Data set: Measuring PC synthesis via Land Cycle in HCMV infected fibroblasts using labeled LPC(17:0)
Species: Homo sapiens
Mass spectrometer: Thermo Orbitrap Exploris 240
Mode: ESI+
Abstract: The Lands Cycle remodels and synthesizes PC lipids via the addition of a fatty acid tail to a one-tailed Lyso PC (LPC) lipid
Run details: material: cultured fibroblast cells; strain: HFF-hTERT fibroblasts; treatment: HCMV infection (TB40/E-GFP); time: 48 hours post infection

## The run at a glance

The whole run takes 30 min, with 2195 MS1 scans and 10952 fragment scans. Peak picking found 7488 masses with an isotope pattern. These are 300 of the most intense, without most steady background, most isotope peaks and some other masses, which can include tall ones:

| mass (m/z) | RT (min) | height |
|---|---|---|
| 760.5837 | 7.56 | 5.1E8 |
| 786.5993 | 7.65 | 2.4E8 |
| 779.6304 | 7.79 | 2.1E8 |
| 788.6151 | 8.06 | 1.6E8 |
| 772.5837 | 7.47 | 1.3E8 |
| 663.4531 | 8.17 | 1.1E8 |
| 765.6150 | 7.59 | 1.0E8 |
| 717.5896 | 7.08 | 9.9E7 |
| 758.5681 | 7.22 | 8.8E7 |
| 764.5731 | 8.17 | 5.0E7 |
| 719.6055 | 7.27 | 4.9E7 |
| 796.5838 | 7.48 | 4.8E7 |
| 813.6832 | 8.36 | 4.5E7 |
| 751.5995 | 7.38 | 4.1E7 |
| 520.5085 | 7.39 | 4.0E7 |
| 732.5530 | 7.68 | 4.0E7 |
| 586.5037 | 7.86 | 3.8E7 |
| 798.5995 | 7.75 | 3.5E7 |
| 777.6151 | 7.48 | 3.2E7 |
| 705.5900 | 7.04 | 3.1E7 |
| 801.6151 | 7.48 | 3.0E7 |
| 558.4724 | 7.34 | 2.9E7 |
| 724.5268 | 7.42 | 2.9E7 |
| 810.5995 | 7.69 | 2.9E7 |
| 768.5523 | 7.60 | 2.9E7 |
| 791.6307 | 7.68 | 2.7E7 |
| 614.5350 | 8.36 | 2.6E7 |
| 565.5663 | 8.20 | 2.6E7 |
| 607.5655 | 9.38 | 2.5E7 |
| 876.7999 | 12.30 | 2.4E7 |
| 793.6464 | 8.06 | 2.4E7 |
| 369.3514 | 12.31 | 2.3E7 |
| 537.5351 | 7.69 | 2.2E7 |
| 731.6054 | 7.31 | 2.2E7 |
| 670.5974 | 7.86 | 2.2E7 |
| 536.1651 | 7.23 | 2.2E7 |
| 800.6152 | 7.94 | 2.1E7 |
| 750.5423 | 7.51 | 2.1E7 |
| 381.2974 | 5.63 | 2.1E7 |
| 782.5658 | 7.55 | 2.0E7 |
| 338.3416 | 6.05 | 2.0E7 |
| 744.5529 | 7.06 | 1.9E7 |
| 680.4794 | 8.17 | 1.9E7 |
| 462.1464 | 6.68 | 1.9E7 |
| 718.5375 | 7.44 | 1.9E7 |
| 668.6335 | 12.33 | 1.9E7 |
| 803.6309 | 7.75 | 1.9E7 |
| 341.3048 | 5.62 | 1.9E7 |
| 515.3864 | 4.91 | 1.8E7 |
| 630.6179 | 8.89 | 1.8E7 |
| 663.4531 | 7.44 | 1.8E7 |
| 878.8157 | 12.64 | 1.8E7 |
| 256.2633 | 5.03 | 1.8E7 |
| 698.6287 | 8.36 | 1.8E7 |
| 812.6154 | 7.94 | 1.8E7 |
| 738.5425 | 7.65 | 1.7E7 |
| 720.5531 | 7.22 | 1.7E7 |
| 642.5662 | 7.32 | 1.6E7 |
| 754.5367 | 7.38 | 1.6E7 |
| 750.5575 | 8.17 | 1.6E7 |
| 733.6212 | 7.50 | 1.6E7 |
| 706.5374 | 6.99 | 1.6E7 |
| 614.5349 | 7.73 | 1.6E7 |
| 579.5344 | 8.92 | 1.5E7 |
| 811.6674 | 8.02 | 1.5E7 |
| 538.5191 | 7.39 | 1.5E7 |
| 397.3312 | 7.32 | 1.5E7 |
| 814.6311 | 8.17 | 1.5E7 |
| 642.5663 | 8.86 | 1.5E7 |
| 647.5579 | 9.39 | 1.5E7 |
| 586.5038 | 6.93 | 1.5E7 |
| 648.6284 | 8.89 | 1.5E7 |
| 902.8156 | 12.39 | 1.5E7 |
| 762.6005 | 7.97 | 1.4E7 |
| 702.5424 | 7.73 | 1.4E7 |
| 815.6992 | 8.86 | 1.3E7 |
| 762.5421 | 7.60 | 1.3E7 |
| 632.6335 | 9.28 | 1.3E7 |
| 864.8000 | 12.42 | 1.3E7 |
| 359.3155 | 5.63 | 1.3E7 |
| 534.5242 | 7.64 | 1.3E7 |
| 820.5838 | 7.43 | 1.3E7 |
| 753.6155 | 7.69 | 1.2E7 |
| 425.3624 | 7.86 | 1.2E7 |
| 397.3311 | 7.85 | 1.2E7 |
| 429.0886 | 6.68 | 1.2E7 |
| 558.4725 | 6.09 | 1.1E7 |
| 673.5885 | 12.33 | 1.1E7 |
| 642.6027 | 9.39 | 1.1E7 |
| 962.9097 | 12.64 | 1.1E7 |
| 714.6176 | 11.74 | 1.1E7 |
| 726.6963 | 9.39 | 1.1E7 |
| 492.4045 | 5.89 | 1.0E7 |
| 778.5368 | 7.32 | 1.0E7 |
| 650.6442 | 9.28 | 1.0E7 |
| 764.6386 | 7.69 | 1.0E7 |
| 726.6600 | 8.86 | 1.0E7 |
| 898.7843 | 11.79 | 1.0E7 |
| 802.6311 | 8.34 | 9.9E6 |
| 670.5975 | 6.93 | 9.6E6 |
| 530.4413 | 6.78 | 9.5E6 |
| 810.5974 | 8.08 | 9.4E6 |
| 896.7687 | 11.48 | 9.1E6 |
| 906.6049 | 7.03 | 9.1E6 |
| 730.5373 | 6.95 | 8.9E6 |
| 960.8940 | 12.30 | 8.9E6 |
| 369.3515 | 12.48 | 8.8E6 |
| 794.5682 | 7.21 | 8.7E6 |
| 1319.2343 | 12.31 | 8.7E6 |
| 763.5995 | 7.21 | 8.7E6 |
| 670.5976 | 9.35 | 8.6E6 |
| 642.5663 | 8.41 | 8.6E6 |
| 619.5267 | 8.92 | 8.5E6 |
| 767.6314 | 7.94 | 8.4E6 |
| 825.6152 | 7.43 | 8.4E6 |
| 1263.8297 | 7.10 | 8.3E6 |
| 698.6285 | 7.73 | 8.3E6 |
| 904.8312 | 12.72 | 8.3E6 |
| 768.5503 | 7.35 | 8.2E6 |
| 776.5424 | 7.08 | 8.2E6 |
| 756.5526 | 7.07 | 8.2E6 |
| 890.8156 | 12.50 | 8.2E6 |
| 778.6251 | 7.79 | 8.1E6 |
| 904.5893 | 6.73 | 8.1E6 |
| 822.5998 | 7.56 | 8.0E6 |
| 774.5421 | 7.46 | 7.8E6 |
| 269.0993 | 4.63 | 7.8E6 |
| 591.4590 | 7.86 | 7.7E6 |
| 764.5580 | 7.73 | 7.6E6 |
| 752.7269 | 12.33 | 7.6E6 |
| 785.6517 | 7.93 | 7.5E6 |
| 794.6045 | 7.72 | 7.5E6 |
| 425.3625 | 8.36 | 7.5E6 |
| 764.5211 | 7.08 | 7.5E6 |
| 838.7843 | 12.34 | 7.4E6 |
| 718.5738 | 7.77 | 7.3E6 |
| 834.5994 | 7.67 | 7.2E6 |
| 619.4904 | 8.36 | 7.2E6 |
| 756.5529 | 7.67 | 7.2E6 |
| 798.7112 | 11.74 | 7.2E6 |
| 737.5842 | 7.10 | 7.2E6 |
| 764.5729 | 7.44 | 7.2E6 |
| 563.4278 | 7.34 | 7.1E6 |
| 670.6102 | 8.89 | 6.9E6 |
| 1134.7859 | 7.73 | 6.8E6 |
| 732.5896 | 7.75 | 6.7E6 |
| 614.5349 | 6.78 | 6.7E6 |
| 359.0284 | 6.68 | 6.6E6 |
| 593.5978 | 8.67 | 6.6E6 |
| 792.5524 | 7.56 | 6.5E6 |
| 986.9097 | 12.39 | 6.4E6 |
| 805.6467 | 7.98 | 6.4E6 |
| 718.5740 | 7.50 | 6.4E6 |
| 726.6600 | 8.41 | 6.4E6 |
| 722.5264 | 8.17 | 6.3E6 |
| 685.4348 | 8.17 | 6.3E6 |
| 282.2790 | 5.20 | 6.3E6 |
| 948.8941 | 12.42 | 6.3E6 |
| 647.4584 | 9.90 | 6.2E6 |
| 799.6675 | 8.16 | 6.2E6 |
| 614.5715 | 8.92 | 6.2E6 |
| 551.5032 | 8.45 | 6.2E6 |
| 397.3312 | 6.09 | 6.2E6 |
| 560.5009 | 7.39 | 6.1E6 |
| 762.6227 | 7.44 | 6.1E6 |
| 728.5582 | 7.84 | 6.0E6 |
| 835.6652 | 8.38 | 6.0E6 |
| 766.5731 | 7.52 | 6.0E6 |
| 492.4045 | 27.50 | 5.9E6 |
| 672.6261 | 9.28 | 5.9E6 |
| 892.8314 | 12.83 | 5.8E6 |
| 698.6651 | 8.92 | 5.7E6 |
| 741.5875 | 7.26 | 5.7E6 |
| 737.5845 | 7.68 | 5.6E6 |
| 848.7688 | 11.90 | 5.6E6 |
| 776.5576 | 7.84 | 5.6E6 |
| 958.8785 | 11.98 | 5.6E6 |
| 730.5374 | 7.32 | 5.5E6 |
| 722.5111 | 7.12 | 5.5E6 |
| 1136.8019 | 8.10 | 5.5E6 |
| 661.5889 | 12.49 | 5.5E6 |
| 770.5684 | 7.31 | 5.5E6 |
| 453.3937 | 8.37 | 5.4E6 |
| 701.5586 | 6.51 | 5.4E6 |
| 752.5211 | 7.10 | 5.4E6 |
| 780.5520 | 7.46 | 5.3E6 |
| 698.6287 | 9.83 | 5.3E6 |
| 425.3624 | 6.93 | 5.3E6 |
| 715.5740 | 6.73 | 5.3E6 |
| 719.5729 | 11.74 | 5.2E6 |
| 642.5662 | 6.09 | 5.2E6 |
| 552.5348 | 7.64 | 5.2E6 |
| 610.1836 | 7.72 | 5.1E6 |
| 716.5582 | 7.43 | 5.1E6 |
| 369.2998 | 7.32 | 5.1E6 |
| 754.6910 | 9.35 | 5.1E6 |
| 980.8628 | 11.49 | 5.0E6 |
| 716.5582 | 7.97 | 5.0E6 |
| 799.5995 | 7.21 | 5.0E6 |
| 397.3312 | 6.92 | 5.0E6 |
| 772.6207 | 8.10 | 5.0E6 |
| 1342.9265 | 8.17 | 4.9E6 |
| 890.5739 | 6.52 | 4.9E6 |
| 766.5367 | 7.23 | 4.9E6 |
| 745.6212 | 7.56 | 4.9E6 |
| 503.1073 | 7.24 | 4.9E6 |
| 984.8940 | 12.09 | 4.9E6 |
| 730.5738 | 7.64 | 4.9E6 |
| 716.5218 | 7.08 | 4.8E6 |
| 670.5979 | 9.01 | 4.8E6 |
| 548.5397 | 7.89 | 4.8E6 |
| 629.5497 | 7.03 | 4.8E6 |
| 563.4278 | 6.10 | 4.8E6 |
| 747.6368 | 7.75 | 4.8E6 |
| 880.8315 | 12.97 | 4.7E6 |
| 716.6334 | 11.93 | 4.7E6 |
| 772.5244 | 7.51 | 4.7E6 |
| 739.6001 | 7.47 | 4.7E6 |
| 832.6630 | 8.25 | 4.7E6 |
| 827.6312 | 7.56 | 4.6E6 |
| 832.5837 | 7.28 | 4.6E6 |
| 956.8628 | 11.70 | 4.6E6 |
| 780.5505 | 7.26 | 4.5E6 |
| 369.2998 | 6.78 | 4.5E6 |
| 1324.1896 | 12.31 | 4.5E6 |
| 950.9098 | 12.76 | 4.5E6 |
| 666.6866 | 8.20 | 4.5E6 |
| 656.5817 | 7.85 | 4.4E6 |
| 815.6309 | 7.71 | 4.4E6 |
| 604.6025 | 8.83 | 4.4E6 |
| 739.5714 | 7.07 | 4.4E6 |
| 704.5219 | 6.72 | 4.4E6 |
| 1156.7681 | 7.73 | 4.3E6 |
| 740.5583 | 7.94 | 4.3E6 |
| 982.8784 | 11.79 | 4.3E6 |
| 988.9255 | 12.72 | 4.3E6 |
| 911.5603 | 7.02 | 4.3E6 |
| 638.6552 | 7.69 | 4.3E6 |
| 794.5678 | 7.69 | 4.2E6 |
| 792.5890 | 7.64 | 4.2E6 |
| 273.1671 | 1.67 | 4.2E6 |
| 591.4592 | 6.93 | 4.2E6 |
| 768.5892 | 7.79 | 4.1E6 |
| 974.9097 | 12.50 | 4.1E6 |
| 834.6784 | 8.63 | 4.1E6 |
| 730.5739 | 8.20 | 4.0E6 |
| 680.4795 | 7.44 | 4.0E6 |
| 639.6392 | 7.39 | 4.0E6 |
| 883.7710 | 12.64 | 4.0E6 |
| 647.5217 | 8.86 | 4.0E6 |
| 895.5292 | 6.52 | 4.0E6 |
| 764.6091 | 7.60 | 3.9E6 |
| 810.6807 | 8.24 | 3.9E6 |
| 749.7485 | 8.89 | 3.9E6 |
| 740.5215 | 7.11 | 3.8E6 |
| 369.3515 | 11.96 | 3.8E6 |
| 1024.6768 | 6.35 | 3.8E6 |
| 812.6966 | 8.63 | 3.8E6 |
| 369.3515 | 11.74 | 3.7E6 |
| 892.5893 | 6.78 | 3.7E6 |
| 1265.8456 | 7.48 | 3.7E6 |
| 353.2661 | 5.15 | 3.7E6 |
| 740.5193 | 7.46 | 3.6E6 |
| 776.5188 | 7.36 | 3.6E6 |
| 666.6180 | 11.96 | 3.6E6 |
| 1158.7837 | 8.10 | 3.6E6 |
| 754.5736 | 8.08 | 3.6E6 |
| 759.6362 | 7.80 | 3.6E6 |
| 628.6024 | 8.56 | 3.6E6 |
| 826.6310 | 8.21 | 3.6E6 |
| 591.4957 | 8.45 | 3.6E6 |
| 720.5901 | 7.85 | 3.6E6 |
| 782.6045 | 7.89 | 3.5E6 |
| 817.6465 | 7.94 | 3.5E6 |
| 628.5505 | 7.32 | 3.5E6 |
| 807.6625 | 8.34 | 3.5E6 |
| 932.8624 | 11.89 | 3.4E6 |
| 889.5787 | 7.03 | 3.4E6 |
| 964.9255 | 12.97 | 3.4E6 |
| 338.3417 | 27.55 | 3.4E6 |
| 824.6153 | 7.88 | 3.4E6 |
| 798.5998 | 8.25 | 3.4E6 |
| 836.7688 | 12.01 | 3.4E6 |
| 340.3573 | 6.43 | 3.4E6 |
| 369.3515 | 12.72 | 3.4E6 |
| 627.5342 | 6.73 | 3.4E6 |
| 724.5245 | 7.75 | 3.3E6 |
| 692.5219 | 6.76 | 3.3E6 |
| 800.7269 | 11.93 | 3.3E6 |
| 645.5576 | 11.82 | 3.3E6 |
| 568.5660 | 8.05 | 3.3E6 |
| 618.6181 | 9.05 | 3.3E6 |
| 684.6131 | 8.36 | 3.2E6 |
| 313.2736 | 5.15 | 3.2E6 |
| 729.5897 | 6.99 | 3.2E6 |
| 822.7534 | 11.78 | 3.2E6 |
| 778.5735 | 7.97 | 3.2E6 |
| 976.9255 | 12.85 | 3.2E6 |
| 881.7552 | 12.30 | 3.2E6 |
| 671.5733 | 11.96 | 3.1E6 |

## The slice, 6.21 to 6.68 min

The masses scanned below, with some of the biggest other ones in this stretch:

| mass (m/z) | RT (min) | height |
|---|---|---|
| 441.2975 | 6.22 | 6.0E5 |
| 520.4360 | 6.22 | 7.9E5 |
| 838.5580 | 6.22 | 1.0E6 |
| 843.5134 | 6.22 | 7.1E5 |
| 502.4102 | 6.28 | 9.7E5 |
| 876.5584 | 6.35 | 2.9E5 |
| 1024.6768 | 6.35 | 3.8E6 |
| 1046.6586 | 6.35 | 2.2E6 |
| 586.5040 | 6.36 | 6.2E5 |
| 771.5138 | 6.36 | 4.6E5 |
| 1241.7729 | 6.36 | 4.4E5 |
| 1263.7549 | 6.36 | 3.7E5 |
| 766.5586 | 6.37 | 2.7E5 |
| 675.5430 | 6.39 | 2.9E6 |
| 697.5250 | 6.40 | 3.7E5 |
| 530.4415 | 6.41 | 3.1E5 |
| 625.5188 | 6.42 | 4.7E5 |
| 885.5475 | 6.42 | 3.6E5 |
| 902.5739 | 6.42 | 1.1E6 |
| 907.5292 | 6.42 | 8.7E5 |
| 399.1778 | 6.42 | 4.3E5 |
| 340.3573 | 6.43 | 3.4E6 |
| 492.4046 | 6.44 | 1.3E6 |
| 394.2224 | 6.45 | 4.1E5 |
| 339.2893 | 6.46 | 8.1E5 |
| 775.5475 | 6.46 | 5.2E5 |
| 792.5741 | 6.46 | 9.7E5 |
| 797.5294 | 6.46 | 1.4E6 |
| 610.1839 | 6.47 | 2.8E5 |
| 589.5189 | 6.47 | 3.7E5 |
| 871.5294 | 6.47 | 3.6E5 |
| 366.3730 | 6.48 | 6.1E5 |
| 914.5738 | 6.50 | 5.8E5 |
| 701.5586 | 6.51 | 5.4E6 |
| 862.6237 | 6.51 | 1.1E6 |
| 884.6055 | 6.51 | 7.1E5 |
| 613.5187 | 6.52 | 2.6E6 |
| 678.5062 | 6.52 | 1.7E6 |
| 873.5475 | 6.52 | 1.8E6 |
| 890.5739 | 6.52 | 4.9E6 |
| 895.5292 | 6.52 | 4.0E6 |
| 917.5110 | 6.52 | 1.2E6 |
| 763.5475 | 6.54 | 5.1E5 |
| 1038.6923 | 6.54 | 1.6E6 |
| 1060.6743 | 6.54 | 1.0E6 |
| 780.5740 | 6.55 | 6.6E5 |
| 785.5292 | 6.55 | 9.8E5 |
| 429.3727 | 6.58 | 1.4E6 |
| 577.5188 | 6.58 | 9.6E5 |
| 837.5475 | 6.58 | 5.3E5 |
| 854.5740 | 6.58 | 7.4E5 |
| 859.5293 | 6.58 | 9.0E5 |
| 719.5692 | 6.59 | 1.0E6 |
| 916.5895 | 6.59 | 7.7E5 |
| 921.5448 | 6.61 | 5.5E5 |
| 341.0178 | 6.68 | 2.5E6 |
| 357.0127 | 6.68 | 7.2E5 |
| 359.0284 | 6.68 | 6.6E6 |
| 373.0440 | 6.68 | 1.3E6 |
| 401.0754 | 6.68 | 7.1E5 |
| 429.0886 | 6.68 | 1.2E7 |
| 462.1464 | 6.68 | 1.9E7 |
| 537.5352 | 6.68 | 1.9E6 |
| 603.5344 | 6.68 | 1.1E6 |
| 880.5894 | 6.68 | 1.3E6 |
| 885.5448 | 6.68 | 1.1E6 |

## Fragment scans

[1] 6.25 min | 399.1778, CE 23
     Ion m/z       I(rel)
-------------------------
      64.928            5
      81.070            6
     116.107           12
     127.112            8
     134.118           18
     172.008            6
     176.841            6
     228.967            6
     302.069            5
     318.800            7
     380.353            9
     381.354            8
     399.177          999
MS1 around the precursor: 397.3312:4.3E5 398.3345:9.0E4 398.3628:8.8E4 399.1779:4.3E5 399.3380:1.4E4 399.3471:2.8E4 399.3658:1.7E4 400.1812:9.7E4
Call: Tentative composition C21H28NaO6+. This ion alone may not settle the call.

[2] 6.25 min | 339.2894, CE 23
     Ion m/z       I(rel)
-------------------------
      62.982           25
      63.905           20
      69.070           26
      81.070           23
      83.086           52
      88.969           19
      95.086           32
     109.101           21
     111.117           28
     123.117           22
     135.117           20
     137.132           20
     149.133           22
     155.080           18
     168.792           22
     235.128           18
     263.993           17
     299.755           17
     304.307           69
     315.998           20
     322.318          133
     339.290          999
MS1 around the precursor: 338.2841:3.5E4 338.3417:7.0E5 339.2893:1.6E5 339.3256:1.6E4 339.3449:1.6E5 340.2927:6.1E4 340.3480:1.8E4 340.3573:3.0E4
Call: Composition C21H39O3+; not identified further. The spectrum may be mixed.

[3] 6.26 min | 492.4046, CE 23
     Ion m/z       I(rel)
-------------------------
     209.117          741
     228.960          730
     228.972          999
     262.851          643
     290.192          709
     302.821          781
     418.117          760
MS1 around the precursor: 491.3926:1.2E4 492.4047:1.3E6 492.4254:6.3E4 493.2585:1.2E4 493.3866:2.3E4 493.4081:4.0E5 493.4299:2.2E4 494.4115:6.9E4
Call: Tentative composition C30H54NO4+. A better scan would help confirm this. Some main peaks are unassigned, so the spectrum may be mixed.

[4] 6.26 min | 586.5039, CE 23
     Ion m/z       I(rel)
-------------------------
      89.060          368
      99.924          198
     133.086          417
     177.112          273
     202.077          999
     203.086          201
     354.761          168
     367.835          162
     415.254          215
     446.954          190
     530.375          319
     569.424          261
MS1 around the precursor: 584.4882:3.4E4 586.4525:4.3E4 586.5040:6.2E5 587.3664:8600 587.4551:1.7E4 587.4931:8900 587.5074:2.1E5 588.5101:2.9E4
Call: Tentative composition C34H68NO6+. A better scan would help confirm this.

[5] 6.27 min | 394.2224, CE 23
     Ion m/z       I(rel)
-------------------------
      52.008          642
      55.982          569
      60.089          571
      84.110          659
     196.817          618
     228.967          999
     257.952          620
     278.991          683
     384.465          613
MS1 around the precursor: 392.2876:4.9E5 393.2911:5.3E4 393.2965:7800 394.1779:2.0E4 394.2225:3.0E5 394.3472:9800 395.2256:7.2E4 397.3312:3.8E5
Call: Tentative composition C21H32NO6+. A better scan would help confirm this. Some main peaks are unassigned, so the spectrum may be mixed.

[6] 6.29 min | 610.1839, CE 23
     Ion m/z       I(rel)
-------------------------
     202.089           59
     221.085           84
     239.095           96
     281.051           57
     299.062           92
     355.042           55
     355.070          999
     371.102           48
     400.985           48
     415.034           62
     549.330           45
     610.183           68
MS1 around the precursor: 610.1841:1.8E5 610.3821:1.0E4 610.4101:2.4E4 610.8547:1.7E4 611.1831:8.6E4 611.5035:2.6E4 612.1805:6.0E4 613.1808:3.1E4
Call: Reads as siloxane background ion. (p = 0.95)

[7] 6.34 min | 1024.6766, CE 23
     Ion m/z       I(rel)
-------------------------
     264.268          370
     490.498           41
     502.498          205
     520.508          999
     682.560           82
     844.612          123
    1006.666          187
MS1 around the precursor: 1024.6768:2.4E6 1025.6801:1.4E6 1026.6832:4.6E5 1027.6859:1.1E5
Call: Composition C52H98NO18+; not identified further. Some main peaks are unassigned, so the spectrum may be mixed.

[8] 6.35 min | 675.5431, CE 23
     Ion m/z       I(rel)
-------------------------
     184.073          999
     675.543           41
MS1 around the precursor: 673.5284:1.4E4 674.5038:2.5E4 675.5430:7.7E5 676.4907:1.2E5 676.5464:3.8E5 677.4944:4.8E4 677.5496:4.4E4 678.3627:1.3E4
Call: Likely formula C37H75N2O6P ([M+H]+, ion C37H76N2O6P+). (p = 0.98).
Assigned peaks:
- 184.073 C5H15NO4P+
- 675.543 C37H76N2O6P+ (precursor)

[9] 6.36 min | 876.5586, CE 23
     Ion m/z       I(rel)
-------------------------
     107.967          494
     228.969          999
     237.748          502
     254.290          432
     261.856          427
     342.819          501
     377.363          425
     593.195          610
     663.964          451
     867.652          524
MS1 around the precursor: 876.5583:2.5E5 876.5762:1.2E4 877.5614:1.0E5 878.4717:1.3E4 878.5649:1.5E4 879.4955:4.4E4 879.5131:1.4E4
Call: Tentative composition C45H83NO13P+. A better scan would help confirm this. Some main peaks are unassigned, so the spectrum may be mixed.

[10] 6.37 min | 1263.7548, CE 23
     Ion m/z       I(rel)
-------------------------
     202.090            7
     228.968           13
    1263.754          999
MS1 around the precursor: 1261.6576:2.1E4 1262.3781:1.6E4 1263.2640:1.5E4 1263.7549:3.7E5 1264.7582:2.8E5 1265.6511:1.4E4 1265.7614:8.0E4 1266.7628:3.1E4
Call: Tentatively Gb4Cer d18:1/17:0, CCCCCCCCCCCCCC=CC(O)C(COC1OC(CO)C(OC2OC(CO)C(OC3OC(CO)C(O)C(OC4OC(CO)C(O)C(O)C4NC(C)=O)C3O)C(O)C2O)C(O)C1O)NC(=O)CCCCCCCCCCCCCCCC or a related isomer (C61H112N2O23, [M+Na]+). This ion alone may not settle the call. (p = 0.52)

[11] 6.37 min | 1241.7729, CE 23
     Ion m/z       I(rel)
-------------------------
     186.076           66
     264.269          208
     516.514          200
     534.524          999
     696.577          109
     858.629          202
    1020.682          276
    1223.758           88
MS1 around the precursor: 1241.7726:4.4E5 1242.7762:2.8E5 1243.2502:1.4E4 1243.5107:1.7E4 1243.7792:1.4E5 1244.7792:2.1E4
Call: Elutes with scan 10, and the two masses fit one molecule, C61H112N2O23, as [M+Na]+ there and [M+H]+ here. The ion is then C61H113N2O23+.

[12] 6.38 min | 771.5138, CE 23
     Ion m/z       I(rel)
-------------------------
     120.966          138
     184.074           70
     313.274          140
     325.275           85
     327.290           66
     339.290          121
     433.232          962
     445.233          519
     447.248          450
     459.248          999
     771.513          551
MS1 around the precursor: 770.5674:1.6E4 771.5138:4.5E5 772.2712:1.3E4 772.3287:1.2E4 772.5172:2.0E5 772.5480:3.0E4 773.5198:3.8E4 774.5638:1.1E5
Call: Tentative composition C40H77NaO10P+.
Assigned peaks:
- 313.274 C19H37O3+
- 325.275 C20H37O3+
- 327.290 C20H39O3+
- 339.290 C21H39O3+
- 433.232 C19H39NaO7P+
- 445.233 C20H39NaO7P+
- 447.248 C20H41NaO7P+
- 459.248 C21H41NaO7P+
- 771.513 C40H77NaO10P+ (precursor)

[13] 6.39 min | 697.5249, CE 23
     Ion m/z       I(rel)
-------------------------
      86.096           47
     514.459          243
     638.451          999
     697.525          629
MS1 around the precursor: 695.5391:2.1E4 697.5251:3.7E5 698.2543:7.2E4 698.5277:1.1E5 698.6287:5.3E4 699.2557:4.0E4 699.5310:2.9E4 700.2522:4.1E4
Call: Elutes with scan 8, and the two masses fit one molecule, C37H75N2O6P, as [M+H]+ there and [M+Na]+ here. [M+Na]+ of SM 32:1;O2, C37H75N2O6P. (p = 0.93).
Assigned peaks:
- 86.096 C5H12N+
- 514.459 C32H61NNaO2+
- 638.451 C34H66NNaO6P+ (C3H9N lost)
- 697.525 C37H75N2NaO6P+ (precursor)

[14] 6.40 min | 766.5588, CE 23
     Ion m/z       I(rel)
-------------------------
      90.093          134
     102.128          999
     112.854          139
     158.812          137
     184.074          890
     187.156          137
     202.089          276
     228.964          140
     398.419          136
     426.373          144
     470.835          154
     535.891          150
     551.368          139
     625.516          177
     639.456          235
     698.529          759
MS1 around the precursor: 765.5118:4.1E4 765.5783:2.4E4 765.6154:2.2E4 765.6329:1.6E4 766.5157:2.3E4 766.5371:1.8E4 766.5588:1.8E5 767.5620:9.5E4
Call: Tentative composition C40H81NO10P+. A better scan would help confirm this.

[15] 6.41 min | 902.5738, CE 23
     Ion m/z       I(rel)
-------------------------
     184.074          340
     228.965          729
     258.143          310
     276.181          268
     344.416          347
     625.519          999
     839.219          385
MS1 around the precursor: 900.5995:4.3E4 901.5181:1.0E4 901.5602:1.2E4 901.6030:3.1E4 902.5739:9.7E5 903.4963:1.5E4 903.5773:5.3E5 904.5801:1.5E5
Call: Tentative composition C47H85NO13P+.

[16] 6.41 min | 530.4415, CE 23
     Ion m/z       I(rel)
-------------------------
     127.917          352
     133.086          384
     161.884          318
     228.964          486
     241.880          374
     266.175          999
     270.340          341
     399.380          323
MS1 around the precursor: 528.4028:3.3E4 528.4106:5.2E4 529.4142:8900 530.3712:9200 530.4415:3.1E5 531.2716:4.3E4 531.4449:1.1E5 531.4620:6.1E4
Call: Composition C30H60NO6+; not identified further. A better scan would help confirm this. Some main peaks are unassigned, so the spectrum may be mixed.

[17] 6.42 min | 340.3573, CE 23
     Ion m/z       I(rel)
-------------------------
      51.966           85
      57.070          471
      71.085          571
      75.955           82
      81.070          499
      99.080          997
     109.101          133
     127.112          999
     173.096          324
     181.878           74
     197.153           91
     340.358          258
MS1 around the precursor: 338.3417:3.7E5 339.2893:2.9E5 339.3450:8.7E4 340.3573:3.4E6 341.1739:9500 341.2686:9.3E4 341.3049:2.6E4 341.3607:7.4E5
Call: Tentative composition C22H46NO+. (p = 0.85).
Assigned peaks:
- 57.070 C4H9+
- 71.085 C5H11+
- 81.070 C6H9+
- 99.080 C6H11O+
- 109.101 C8H13+
- 127.112 C8H15O+
- 340.358 C22H46NO+ (precursor)

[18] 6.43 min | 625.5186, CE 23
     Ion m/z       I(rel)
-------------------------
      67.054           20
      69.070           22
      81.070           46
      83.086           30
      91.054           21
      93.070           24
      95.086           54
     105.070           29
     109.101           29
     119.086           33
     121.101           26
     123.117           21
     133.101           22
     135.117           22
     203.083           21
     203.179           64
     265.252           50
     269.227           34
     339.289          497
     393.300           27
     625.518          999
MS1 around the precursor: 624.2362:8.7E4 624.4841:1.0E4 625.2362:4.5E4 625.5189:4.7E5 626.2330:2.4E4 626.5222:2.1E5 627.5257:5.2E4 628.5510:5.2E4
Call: Elutes with scan 15, whose fragments include this mass, so it may be a piece formed before the scan. From this scan alone: Composition C41H69O4+; not identified further. (p = 0.98).
Assigned peaks:
- 67.054 C5H7+
- 69.070 C5H9+
- 81.070 C6H9+
- 83.086 C6H11+
- 91.054 C7H7+
- 93.070 C7H9+
- 95.086 C7H11+
- 105.070 C8H9+
- 109.101 C8H13+
- 119.086 C9H11+
- 121.101 C9H13+
- 123.117 C9H15+
- 133.101 C10H13+
- 135.117 C10H15+
- 203.179 C15H23+
- 265.252 C18H33O+
- 269.227 C20H29+
- 339.289 C21H39O3+
- 393.300 C24H41O4+
- 625.518 C41H69O4+ (precursor)

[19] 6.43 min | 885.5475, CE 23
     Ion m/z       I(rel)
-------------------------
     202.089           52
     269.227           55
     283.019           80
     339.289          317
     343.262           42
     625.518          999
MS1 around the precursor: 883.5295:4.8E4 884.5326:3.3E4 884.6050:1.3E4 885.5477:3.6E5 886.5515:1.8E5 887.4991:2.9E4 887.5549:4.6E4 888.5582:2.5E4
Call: Comes out with scan 15, and the two masses fit one molecule, C47H81O13P, as [M+NH4]+ there and [M+H]+ here. That would make the ion C47H82O13P+.
Assigned peaks:
- 269.227 C20H29+
- 339.289 C21H39O3+
- 343.262 C23H35O2+

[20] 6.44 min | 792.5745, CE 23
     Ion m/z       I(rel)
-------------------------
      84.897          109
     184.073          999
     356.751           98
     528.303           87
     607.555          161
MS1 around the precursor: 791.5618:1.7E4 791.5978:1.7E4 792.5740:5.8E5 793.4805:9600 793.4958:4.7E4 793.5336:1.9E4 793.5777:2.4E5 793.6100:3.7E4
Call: Likely the lipid PC 34:1;O2 (C42H82NO10P, [M+H]+). (p = 0.84).
Assigned peaks:
- 184.073 C5H15NO4P+

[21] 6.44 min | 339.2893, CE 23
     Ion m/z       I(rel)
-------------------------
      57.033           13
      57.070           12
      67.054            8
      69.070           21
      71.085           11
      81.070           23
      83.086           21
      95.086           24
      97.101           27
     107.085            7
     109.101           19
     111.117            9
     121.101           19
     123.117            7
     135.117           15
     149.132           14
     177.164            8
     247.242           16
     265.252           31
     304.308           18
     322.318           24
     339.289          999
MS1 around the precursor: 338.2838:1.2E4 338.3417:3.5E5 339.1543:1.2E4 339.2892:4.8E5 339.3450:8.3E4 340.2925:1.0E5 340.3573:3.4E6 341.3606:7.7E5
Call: Likely formula C21H40O4 ([M+H-H2O]+, ion C21H39O3+). (p = 0.93).
Assigned peaks:
- 57.033 C3H5O+
- 57.070 C4H9+
- 67.054 C5H7+
- 69.070 C5H9+
- 71.085 C5H11+
- 81.070 C6H9+
- 83.086 C6H11+
- 95.086 C7H11+
- 97.101 C7H13+
- 107.085 C8H11+
- 109.101 C8H13+
- 111.117 C8H15+
- 121.101 C9H13+
- 123.117 C9H15+
- 135.117 C10H15+
- 149.132 C11H17+
- 177.164 C13H21+
- 247.242 C18H31+ (C3H8O3 lost)
- 265.252 C18H33O+ (C3H6O2 lost)
- 339.289 C21H39O3+ (precursor)

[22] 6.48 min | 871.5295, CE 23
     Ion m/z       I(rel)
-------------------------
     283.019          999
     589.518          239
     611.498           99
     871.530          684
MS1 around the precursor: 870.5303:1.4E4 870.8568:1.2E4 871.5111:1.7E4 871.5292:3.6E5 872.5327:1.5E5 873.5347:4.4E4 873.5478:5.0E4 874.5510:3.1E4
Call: Likely formula C44H81O13P ([M+Na]+, ion C44H81NaO13P+). (p = 0.92).
Assigned peaks:
- 283.019 C6H13NaO9P+
- 871.530 C44H81NaO13P+ (precursor)

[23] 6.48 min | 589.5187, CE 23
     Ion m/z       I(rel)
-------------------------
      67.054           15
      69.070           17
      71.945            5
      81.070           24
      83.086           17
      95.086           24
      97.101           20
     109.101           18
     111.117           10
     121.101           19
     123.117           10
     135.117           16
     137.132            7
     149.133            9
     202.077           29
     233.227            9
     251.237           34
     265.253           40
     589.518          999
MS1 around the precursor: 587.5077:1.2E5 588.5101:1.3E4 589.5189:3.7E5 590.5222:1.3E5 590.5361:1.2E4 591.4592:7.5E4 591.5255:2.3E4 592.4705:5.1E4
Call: Elutes with scan 22, whose fragments include this mass, so it may be a piece broken off in the ion source. From this scan alone: Likely formula C38H70O5 ([M+H-H2O]+, ion C38H69O4+). (p = 0.96).
Assigned peaks:
- 67.054 C5H7+
- 69.070 C5H9+
- 81.070 C6H9+
- 83.086 C6H11+
- 95.086 C7H11+
- 97.101 C7H13+
- 109.101 C8H13+
- 111.117 C8H15+
- 121.101 C9H13+
- 123.117 C9H15+
- 135.117 C10H15+
- 137.132 C10H17+
- 149.133 C11H17+
- 233.227 C17H29+
- 251.237 C17H31O+
- 265.253 C18H33O+
- 589.518 C38H69O4+ (precursor)

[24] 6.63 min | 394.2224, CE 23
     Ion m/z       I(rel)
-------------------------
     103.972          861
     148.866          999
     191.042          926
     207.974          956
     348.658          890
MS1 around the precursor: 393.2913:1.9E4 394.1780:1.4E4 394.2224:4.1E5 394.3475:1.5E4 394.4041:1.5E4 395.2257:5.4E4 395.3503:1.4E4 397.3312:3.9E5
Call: Tentative composition C21H32NO6+. A better scan would help confirm this.

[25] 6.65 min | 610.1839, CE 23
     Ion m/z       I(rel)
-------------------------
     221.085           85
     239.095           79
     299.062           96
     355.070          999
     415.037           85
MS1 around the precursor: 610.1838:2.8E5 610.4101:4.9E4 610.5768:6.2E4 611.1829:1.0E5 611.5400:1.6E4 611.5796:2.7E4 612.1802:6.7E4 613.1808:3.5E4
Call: Reads as siloxane background ion. (p = 0.95)

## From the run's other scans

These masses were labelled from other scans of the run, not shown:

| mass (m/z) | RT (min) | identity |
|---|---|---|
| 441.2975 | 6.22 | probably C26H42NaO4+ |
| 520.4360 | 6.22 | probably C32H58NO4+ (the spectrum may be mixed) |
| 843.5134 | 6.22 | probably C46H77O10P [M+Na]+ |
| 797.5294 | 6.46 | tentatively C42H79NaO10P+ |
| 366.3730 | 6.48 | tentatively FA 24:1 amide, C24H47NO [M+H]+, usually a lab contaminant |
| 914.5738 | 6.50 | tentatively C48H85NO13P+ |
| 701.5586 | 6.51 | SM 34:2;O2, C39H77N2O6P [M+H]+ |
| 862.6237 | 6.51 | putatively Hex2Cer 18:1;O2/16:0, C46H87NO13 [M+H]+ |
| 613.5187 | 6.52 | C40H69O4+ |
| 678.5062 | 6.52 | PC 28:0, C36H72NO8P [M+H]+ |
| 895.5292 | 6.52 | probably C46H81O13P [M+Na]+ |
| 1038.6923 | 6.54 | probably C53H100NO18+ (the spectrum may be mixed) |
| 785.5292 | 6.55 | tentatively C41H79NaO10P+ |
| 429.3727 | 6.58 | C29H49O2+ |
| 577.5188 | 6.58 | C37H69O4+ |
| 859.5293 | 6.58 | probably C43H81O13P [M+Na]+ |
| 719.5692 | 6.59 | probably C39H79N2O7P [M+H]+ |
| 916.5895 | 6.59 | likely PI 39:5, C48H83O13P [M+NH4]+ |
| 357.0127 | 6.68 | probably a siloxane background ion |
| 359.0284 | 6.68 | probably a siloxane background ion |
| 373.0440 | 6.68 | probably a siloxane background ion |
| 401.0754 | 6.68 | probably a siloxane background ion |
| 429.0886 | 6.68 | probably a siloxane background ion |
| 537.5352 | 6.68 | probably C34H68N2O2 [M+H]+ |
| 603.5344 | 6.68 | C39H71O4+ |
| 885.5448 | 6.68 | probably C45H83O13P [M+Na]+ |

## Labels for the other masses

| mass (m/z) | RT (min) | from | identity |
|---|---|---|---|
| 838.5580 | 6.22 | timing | probably [M+NH4]+ of the molecule that gives 843.5134 (C46H77O10P) |
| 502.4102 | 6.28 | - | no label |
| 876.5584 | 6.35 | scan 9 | tentatively C45H83NO13P+ (the spectrum may be mixed) |
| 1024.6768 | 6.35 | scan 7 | probably C52H98NO18+ (the spectrum may be mixed) |
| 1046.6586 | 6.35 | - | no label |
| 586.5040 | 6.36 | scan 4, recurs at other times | tentatively C34H68NO6+ (perhaps background, or a peak's tail) |
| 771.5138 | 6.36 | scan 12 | tentatively C40H77NaO10P+ |
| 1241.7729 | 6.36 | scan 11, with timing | probably [M+H]+ of the molecule that gives 1263.7549 (tentatively Gb4Cer d18:1/17:0 or an isomer) |
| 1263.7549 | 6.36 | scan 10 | tentatively Gb4Cer d18:1/17:0 or an isomer, C61H112N2O23 [M+Na]+ |
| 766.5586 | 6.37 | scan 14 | tentatively C40H81NO10P+ |
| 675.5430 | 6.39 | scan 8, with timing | probably [M+H]+ of the molecule that gives 697.5250 (SM 32:1;O2) |
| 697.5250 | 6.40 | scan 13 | SM 32:1;O2, C37H75N2O6P [M+Na]+ |
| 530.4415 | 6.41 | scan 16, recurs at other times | probably C30H60NO6+ (the spectrum may be mixed) (perhaps background, or a peak's tail) |
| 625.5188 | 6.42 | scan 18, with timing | C41H69O4+, probably an in-source fragment of the molecule that gives 885.5475 (C47H81O13P) |
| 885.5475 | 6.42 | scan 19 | probably C47H81O13P [M+H]+ |
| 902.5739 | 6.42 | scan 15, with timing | probably [M+NH4]+ of the molecule that gives 885.5475 (C47H81O13P) |
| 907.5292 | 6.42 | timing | probably [M+Na]+ of the molecule that gives 885.5475 (C47H81O13P) |
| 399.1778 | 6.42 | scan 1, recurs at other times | tentatively C21H28NaO6+ (perhaps background, or a peak's tail) |
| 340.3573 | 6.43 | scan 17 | tentatively C22H46NO+ |
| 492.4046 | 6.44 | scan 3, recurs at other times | tentatively C30H54NO4+ (the spectrum may be mixed) (perhaps background, or a peak's tail) |
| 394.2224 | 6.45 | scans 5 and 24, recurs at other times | tentatively C21H32NO6+ (the spectrum may be mixed) (perhaps background, or a peak's tail) |
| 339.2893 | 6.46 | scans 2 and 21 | probably C21H40O4 [M+H-H2O]+ |
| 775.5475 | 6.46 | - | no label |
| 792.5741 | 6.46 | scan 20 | likely PC 34:1;O2, C42H82NO10P [M+H]+ |
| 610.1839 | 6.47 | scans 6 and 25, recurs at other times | probably a siloxane background ion (perhaps background, or a peak's tail) |
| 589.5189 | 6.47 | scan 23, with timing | C38H69O4+, probably an in-source fragment of the molecule that gives 871.5294 (C44H81O13P) |
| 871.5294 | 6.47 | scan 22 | probably C44H81O13P [M+Na]+ |
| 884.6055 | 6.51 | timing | probably [M+Na]+ of the molecule that gives 862.6237 (putatively Hex2Cer 18:1;O2/16:0) |
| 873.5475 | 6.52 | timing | probably [M+H]+ of the molecule that gives 895.5292 (C46H81O13P) |
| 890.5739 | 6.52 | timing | probably [M+NH4]+ of the molecule that gives 895.5292 (C46H81O13P) |
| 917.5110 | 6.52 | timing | probably [M+2Na-H]+ of the molecule that gives 895.5292 (C46H81O13P) |
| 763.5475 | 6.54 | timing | probably [M+H]+ of the molecule that gives 785.5292 (tentatively C41H79O10P) |
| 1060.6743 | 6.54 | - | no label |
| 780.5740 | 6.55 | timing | probably [M+NH4]+ of the molecule that gives 785.5292 (tentatively C41H79O10P) |
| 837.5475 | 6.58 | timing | probably [M+H]+ of the molecule that gives 859.5293 (C43H81O13P) |
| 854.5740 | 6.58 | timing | probably [M+NH4]+ of the molecule that gives 859.5293 (C43H81O13P) |
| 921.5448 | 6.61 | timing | probably [M+Na]+ of the molecule that gives 916.5895 (likely PI 39:5) |
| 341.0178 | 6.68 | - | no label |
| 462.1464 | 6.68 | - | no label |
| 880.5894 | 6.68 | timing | probably [M+NH4]+ of the molecule that gives 885.5448 (C45H83O13P) |

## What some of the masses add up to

- At 6.22 min, 2 masses probably come from one molecule, C46H77O10P: 843.5134 [M+Na]+ and 838.5580 [M+NH4]+.
- At 6.36 min, 2 masses probably come from one molecule, tentatively Gb4Cer d18:1/17:0 or an isomer (C61H112N2O23): 1263.7549 [M+Na]+ and 1241.7729 [M+H]+.
- At 6.40 min, 2 masses probably come from one molecule, SM 32:1;O2 (C37H75N2O6P): 697.5250 [M+Na]+ and 675.5430 [M+H]+.
- At 6.42 min, 4 masses probably come from one molecule, C47H81O13P: 885.5475 [M+H]+, 907.5292 [M+Na]+, 902.5739 [M+NH4]+ and 625.5188 fragment.
- At 6.47 min, 2 masses probably come from one molecule, C44H81O13P: 871.5294 [M+Na]+ and 589.5189 fragment.
- At 6.51 min, 2 masses probably come from one molecule, putatively Hex2Cer 18:1;O2/16:0 (C46H87NO13): 862.6237 [M+H]+ and 884.6055 [M+Na]+.
- At 6.52 min, 4 masses probably come from one molecule, C46H81O13P: 895.5292 [M+Na]+, 873.5475 [M+H]+, 890.5739 [M+NH4]+ and 917.5110 [M+2Na-H]+.
- At 6.55 min, 3 masses probably come from one molecule, C41H79O10P: 785.5292 [M+Na]+, 763.5475 [M+H]+ and 780.5740 [M+NH4]+.
- At 6.58 min, 3 masses probably come from one molecule, C43H81O13P: 859.5293 [M+Na]+, 837.5475 [M+H]+ and 854.5740 [M+NH4]+.
- At 6.59 min, 2 masses probably come from one molecule, likely PI 39:5 (C48H83O13P): 916.5895 [M+NH4]+ and 921.5448 [M+Na]+.
- At 6.68 min, 2 masses probably come from one molecule, C45H83O13P: 885.5448 [M+Na]+ and 880.5894 [M+NH4]+.